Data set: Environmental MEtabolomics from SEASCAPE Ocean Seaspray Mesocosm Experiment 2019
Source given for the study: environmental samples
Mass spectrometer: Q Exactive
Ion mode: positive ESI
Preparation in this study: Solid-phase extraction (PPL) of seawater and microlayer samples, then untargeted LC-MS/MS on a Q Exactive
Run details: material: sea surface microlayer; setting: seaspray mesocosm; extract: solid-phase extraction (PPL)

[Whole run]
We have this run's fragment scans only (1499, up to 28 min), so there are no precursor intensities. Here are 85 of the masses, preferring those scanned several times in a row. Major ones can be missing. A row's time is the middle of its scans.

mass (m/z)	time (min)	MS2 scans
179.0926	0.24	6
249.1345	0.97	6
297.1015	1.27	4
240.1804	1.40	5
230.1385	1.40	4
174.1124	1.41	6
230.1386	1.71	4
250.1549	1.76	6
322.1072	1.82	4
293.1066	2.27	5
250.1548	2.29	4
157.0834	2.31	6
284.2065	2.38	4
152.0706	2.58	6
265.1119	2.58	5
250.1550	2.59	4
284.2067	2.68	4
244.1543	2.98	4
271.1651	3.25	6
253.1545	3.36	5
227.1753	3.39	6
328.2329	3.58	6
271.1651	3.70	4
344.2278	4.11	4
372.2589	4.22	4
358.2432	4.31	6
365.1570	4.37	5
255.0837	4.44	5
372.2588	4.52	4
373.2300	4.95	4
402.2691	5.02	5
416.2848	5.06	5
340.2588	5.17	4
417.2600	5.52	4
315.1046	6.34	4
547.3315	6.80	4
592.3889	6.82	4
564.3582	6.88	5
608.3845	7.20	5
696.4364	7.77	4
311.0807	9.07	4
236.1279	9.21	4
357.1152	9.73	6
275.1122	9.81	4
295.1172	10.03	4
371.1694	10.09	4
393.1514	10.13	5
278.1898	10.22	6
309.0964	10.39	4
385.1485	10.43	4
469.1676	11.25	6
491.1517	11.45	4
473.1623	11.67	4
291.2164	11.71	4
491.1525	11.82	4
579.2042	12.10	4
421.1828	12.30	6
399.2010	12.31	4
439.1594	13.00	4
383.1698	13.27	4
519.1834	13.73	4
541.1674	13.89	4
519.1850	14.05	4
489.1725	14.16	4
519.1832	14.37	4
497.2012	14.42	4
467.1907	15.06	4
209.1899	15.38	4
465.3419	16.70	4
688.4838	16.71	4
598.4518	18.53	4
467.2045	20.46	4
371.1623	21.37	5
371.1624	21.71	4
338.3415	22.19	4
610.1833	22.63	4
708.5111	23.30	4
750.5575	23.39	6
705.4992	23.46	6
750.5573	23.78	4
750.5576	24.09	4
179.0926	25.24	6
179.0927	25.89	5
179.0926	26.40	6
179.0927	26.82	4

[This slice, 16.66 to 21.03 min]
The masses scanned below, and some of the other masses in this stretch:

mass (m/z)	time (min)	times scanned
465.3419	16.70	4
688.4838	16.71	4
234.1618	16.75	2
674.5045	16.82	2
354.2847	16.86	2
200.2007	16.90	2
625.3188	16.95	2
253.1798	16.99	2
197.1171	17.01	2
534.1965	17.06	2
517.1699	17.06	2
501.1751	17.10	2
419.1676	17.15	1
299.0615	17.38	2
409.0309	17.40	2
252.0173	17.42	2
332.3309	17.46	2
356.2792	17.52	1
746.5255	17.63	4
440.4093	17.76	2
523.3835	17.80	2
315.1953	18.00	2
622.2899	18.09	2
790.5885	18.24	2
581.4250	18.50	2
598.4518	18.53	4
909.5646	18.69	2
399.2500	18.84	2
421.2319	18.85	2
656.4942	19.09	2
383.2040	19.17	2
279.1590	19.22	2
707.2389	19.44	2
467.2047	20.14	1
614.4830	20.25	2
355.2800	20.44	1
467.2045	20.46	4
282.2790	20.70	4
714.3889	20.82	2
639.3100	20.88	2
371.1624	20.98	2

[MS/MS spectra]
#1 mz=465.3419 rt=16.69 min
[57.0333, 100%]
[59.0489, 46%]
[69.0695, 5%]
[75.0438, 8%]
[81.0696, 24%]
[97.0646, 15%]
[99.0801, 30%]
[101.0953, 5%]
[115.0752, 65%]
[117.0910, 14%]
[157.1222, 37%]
The ion is C24H49O8+. Confidence 0.99. Likely class: Organooxygen compounds.
Annotated peaks:
- 57.0333 C3H5O+
- 59.0489 C3H7O+
- 69.0695 C5H9+
- 75.0438 C3H7O2+
- 81.0696 C6H9+
- 97.0646 C6H9O+
- 99.0801 C6H11O+
- 101.0953 C6H13O+
- 115.0752 C6H11O2+
- 117.0910 C6H13O2+
- 157.1222 C9H17O2+

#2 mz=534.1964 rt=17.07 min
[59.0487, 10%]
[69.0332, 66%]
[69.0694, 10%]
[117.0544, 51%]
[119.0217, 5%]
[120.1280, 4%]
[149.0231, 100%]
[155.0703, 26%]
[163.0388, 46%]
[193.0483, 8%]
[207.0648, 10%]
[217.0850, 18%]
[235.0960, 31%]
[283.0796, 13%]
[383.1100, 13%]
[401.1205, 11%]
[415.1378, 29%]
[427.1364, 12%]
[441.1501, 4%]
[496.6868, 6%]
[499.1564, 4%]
Ion C26H32NO11+, likely [M+NH4]+ of C26H28O11; structure open. Confidence 0.95.
Annotated peaks:
- 59.0487 C3H7O+
- 69.0332 C4H5O+
- 69.0694 C5H9+
- 117.0544 C5H9O3+
- 149.0231 C8H5O3+
- 155.0703 C8H11O3+
- 163.0388 C9H7O3+
- 193.0483 C10H9O4+
- 207.0648 C11H11O4+
- 217.0850 C13H13O3+
- 235.0960 C13H15O4+
- 415.1378 C22H23O8+ (C4H9NO3 lost)

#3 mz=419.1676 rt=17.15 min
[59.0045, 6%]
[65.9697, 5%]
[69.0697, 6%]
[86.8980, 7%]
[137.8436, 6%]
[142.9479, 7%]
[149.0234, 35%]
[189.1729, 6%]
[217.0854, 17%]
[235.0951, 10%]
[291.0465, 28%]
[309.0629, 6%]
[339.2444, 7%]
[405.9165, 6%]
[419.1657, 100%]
Ion formula probably C20H28NaO8+. Confidence 0.82.
Annotated peaks:
- 69.0697 C5H9+
- 149.0234 C8H5O3+
- 217.0854 C13H13O3+
- 235.0951 C13H15O4+ (C7H13NaO4 lost)
- 291.0465 C12H12NaO7+ (C8H16O lost)
- 419.1657 C20H28NaO8+ precursor

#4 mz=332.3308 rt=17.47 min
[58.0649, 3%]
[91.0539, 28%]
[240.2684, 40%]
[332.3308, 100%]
The ion is C23H42N+. Confidence 1.00. Likely class: Benzene and substituted derivatives.
Annotated peaks:
- 58.0649 C3H8N+
- 91.0539 C7H7+
- 240.2684 C16H34N+ (C7H8 lost)
- 332.3308 C23H42N+ precursor

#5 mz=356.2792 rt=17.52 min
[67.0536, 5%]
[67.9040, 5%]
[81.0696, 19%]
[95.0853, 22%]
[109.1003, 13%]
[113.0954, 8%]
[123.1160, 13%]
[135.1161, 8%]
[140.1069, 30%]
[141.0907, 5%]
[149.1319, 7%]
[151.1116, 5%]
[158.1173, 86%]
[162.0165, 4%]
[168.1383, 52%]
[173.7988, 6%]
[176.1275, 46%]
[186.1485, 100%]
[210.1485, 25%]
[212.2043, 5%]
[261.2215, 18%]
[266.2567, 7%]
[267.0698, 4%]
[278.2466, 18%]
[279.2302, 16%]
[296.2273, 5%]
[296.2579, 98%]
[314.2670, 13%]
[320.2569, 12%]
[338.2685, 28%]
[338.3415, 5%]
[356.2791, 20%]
The ion is C20H38NO4+. Confidence 1.00.
Annotated peaks:
- 67.0536 C5H7+
- 81.0696 C6H9+
- 95.0853 C7H11+
- 109.1003 C8H13+
- 113.0954 C7H13O+
- 123.1160 C9H15+
- 135.1161 C10H15+
- 140.1069 C8H14NO+
- 141.0907 C8H13O2+
- 149.1319 C11H17+
- 151.1116 C10H15O+
- 158.1173 C8H16NO2+ (C12H22O2 lost)
- 168.1383 C10H18NO+ (C10H20O3 lost)
- 176.1275 C8H18NO3+ (C12H20O lost)
- 186.1485 C10H20NO2+ (C10H18O2 lost)
- 210.1485 C12H20NO2+ (C8H18O2 lost)
- 261.2215 C18H29O+
- 278.2466 C18H32NO+ (C2H6O3 lost)
- 296.2579 C18H34NO2+ (C2H4O2 lost)
- 320.2569 C20H34NO2+ (2 H2O lost)
- 338.2685 C20H36NO3+ (H2O lost)
- 356.2791 C20H38NO4+ precursor

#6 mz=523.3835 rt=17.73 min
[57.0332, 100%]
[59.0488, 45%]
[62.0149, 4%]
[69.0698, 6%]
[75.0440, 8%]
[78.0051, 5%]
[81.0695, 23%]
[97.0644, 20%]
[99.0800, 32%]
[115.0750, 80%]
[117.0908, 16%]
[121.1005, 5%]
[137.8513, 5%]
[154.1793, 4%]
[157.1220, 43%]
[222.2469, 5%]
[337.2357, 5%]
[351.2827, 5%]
Ion C27H55O9+, likely [M+H]+ of C27H54O9; structure open. Confidence 0.91. Likely class: Organooxygen compounds.
Annotated peaks:
- 57.0332 C3H5O+
- 59.0488 C3H7O+
- 69.0698 C5H9+
- 75.0440 C3H7O2+
- 81.0695 C6H9+
- 97.0644 C6H9O+
- 99.0800 C6H11O+
- 115.0750 C6H11O2+
- 117.0908 C6H13O2+
- 121.1005 C9H13+
- 157.1220 C9H17O2+
Possible structures (probability):
- PPG (9), CC(O)COC(C)COC(C)COC(C)COC(C)COC(C)COC(C)COC(C)COC(C)CO as [M+H-H2O]+, p=0.16
- C=CCOCC(C)OCC(C)OCC(C)OCC(C)OCC(C)OCC(C)OCC(C)OCC(C)O as [M+H]+ (in silico), p=0.14
- C=CCOC(C)COC(C)COC(C)COC(C)COC(C)COC(C)COC(C)COC(C)CO as [M+H]+ (in silico), p=0.03
- something else, p=0.67

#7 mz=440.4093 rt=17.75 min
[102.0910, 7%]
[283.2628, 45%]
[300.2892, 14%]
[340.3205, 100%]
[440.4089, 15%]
Ion C27H54NO3+, likely [M+H]+ of C27H53NO3; structure open. Confidence 0.98. Likely class: Fatty Acyls.
Annotated peaks:
- 102.0910 C5H12NO+
- 283.2628 C18H35O2+ (C9H19NO lost)
- 300.2892 C18H38NO2+ (C9H16O lost)
- 340.3205 C21H42NO2+ (C6H12O lost)
- 440.4089 C27H54NO3+ precursor
Possible structures for C27H53NO3 [M+H]+ (probability):
- CCCCCCCCCCCCCCCC(=O)OCCN1C(C)(C)CC(O)CC1(C)C (in silico), p=0.20
- something else, p=0.80

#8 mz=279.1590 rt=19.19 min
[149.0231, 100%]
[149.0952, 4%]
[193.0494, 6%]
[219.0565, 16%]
Ion C16H23O4+, likely [M+H]+ of C16H22O4; structure open. Confidence 0.87. Likely class: Benzene and substituted derivatives.
Annotated peaks:
- 149.0231 C8H5O3+ (C8H18O lost)
- 149.0952 C10H13O+ (C6H10O3 lost)
- 193.0494 C10H9O4+ (C6H14 lost)
Possible structures for C16H22O4 [M+H]+ (probability):
- Diisobutyl phthalate, CC(C)COC(=O)c1ccccc1C(=O)OCC(C)C, p=0.15
- Octyl hydrogen phthalate, CCCCCCCCOC(=O)c1ccccc1C(=O)O, p=0.06
- Dibutyl phthalate, CCCCOC(=O)c1ccccc1C(=O)OCCCC, p=0.06
- something else, p=0.73

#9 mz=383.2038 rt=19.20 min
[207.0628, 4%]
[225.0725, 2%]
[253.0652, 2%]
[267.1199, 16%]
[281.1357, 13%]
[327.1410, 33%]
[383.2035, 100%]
[M+Na]+ of C18H32O7, probably Tributyl citrate, CCCCOC(=O)CC(O)(CC(=O)OCCCC)C(=O)OCCCC. Confidence 0.88. Likely class: Carboxylic acids and derivatives.
Annotated peaks:
- 207.0628 C9H12NaO4+ (C9H20O3 lost)
- 225.0725 C9H14NaO5+ (C9H18O2 lost)
- 267.1199 C12H20NaO5+ (C6H12O2 lost)
- 281.1357 C13H22NaO5+ (C5H10O2 lost)
- 327.1410 C14H24NaO7+ (C4H8 lost)
- 383.2035 C18H32NaO7+ precursor
Possible structures for C18H32O7 [M+Na]+ (probability):
- Tributyl citrate, CCCCOC(=O)CC(O)(CC(=O)OCCCC)C(=O)OCCCC, p=0.88
- tris(2-methylpropyl) 2-hydroxypropane-1,2,3-tricarboxylate, CC(C)COC(=O)CC(O)(CC(=O)OCC(C)C)C(=O)OCC(C)C, p=0.06
- something else, p=0.06

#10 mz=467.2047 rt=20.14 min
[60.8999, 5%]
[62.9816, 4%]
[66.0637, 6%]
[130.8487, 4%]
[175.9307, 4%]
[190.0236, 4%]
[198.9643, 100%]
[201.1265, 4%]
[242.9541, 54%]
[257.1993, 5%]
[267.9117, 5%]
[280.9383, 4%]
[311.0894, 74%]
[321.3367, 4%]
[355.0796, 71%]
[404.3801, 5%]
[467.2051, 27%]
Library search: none. Ranked ion formulas (unconfirmed): C21H32N4O6P+, score 0.08.

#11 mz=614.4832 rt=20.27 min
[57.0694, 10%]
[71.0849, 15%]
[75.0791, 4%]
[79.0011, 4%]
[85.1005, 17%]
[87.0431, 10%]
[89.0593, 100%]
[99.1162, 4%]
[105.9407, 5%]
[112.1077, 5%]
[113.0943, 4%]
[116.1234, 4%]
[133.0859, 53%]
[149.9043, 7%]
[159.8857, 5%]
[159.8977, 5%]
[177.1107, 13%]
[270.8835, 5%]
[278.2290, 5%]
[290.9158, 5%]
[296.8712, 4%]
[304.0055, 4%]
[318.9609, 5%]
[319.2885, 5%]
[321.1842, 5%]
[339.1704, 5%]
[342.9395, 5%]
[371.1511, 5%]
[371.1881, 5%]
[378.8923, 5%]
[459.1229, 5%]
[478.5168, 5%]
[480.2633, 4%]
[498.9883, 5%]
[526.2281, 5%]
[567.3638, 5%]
Ion C31H68NO10+, likely [M+NH4]+ of C31H64O10; structure open. Confidence 0.75. Likely class: Organooxygen compounds.
Annotated peaks:
- 57.0694 C4H9+
- 71.0849 C5H11+
- 85.1005 C6H13+
- 87.0431 C4H7O2+
- 89.0593 C4H9O2+
- 99.1162 C7H15+
- 133.0859 C6H13O3+
Possible structures for C31H64O10 [M+NH4]+ (probability):
- CCCCCCCCCCCCCOCCOCCOCCOCCOCCOCCOCCOCCOCCO, p=0.20
- something else, p=0.80

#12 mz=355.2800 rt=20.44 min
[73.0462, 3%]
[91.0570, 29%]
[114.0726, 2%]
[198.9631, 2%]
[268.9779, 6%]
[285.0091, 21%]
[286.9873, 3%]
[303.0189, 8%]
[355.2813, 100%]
Ion formula probably C19H40NaO4+. Another ion of the same compound would help confirm this.

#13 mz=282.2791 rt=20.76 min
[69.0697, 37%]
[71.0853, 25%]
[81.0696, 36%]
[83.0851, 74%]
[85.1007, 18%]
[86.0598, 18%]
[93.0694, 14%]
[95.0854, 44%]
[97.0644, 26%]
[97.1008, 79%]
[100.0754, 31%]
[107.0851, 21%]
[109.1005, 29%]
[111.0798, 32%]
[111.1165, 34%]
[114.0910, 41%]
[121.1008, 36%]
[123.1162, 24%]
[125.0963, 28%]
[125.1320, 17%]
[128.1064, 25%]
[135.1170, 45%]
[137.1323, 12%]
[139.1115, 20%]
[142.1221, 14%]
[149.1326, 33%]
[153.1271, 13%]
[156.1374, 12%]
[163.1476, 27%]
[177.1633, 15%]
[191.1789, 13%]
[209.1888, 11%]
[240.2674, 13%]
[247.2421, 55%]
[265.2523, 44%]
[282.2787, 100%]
A weak lead: FA 18:1 amide, C18H35NO, [M+H]+. Confidence 0.52.
Annotated peaks:
- 69.0697 C5H9+
- 71.0853 C5H11+
- 81.0696 C6H9+
- 83.0851 C6H11+ (C12H25NO lost)
- 85.1007 C6H13+ (C12H23NO lost)
- 86.0598 C4H8NO+ (C14H28 lost)
- 93.0694 C7H9+
- 95.0854 C7H11+ (C11H25NO lost)
- 97.0644 C6H9O+ (C12H27N lost)
- 97.1008 C7H13+ (C11H23NO lost)
- 100.0754 C5H10NO+ (C13H26 lost)
- 107.0851 C8H11+
- 109.1005 C8H13+ (C10H23NO lost)
- 111.0798 C7H11O+ (C11H25N lost)
- 111.1165 C8H15+ (C10H21NO lost)
- 114.0910 C6H12NO+ (C12H24 lost)
- 121.1008 C9H13+
- 123.1162 C9H15+ (C9H21NO lost)
- 125.0963 C8H13O+ (C10H23N lost)
- 125.1320 C9H17+ (C9H19NO lost)
- 128.1064 C7H14NO+ (C11H22 lost)
- 135.1170 C10H15+
- 137.1323 C10H17+ (C8H19NO lost)
- 139.1115 C9H15O+ (C9H21N lost)
- 142.1221 C8H16NO+ (C10H20 lost)
- 149.1326 C11H17+
- 153.1271 C10H17O+ (C8H19N lost)
- 156.1374 C9H18NO+ (C9H18 lost)
- 209.1888 C14H25O+ (C4H11N lost)
- 240.2674 C16H34N+ (C2H2O lost)
- 247.2421 C18H31+ (H2O + NH3 lost)
- 265.2523 C18H33O+ (NH3 lost)
- 282.2787 C18H36NO+ precursor

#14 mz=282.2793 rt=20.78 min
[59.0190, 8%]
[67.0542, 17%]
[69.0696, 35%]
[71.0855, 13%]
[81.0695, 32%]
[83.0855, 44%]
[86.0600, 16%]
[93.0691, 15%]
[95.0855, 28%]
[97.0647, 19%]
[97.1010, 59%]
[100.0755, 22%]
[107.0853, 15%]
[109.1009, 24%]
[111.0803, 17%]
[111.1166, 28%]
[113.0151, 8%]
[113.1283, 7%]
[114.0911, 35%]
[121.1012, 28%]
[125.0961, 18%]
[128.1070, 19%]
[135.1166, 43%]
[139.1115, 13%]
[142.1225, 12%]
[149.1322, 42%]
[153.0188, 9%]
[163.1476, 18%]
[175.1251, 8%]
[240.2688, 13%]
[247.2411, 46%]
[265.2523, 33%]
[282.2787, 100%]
A weak lead: FA 18:1 amide, C18H35NO, [M+H]+. Confidence 0.51.
Annotated peaks:
- 67.0542 C5H7+
- 69.0696 C5H9+
- 71.0855 C5H11+
- 81.0695 C6H9+
- 83.0855 C6H11+ (C12H25NO lost)
- 86.0600 C4H8NO+ (C14H28 lost)
- 93.0691 C7H9+
- 95.0855 C7H11+ (C11H25NO lost)
- 97.0647 C6H9O+ (C12H27N lost)
- 97.1010 C7H13+ (C11H23NO lost)
- 100.0755 C5H10NO+ (C13H26 lost)
- 107.0853 C8H11+
- 109.1009 C8H13+ (C10H23NO lost)
- 111.0803 C7H11O+ (C11H25N lost)
- 111.1166 C8H15+ (C10H21NO lost)
- 114.0911 C6H12NO+ (C12H24 lost)
- 121.1012 C9H13+
- 125.0961 C8H13O+ (C10H23N lost)
- 128.1070 C7H14NO+ (C11H22 lost)
- 135.1166 C10H15+
- 139.1115 C9H15O+ (C9H21N lost)
- 142.1225 C8H16NO+ (C10H20 lost)
- 149.1322 C11H17+
- 240.2688 C16H34N+ (C2H2O lost)
- 247.2411 C18H31+ (H2O + NH3 lost)
- 265.2523 C18H33O+ (NH3 lost)
- 282.2787 C18H36NO+ precursor

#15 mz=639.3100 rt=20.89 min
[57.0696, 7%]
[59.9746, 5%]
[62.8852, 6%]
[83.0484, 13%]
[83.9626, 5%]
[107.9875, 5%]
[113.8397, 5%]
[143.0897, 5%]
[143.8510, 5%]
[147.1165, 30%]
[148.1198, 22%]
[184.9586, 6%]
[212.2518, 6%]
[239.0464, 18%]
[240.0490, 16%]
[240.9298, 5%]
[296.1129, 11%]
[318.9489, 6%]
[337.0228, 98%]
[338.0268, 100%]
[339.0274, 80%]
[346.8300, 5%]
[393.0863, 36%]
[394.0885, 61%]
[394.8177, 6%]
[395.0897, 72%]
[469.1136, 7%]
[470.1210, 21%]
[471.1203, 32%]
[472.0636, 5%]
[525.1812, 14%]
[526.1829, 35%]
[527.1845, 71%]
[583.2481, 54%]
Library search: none. No confident formula. Precursor loses C4H8 to 583.2481. Fragments with one fitting formula: 147.1165 C11H15+, 83.0484 C5H7O+, 57.0696 C4H9+.

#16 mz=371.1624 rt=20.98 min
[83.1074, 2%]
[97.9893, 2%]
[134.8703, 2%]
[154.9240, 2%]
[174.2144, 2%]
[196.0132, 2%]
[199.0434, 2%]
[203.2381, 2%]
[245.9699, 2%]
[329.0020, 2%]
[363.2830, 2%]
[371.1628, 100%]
Likely siloxane background ion. A better scan would help confirm this. Confidence 0.93.

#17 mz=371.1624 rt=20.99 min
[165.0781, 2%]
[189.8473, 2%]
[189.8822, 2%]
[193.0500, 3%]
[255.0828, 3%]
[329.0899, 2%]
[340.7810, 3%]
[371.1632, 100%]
Likely siloxane background ion. A better scan would help confirm this. Confidence 0.93.

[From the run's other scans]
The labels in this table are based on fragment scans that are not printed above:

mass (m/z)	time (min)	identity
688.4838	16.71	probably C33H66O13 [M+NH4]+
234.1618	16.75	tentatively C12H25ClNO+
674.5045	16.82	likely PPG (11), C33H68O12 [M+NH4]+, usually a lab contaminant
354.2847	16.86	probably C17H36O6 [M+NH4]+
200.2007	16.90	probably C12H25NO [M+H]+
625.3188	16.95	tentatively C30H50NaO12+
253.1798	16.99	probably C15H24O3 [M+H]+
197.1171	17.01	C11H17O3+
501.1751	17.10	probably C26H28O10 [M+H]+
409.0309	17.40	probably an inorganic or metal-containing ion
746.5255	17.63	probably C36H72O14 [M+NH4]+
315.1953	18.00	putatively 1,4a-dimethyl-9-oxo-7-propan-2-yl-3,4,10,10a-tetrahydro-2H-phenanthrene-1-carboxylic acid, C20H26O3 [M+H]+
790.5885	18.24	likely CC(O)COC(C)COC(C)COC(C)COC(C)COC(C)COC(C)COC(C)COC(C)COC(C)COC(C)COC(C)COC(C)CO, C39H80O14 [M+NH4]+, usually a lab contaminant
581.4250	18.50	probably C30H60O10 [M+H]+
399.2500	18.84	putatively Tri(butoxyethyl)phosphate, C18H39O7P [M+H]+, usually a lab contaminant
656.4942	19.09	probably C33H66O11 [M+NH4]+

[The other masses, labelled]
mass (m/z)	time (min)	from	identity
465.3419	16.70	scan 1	C24H49O8+
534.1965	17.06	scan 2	probably C26H28O11 [M+NH4]+
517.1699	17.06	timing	probably [M+H]+ of the molecule that gives 534.1965 (C26H28O11)
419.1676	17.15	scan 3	tentatively C20H28NaO8+
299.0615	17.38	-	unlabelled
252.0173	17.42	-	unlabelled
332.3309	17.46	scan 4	C23H42N+
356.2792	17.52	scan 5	C20H38NO4+
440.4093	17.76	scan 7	probably C27H53NO3 [M+H]+
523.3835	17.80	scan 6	probably C27H54O9 [M+H]+
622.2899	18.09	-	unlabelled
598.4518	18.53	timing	probably [M+NH4]+ of the molecule that gives 581.4250 (C30H60O10)
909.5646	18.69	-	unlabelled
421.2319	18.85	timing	probably [M+Na]+ of the molecule that gives 399.2500 (putatively Tri(butoxyethyl)phosphate), usually a lab contaminant
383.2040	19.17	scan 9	likely Tributyl citrate, C18H32O7 [M+Na]+, usually a lab contaminant
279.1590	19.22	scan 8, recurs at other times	probably C16H22O4 [M+H]+ (perhaps background, or a peak's tail)
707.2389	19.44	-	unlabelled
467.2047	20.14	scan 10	unlabelled
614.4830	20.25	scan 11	probably C31H64O10 [M+NH4]+
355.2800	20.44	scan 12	tentatively C19H40NaO4+
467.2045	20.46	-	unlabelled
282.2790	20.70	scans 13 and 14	tentatively FA 18:1 amide, C18H35NO [M+H]+, usually a lab contaminant
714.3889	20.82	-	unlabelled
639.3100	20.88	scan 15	unlabelled
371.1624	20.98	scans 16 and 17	probably a siloxane background ion

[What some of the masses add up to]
- At 17.06 min, 2 masses probably come from one molecule, C26H28O11: 534.1965 [M+NH4]+ and 517.1699 [M+H]+.
- At 18.50 min, 2 masses probably come from one molecule, C30H60O10: 581.4250 [M+H]+ and 598.4518 [M+NH4]+.
- At 18.84 min, 2 masses probably come from one molecule, putatively Tri(butoxyethyl)phosphate (C18H39O7P), usually a lab contaminant: 399.2500 [M+H]+ and 421.2319 [M+Na]+.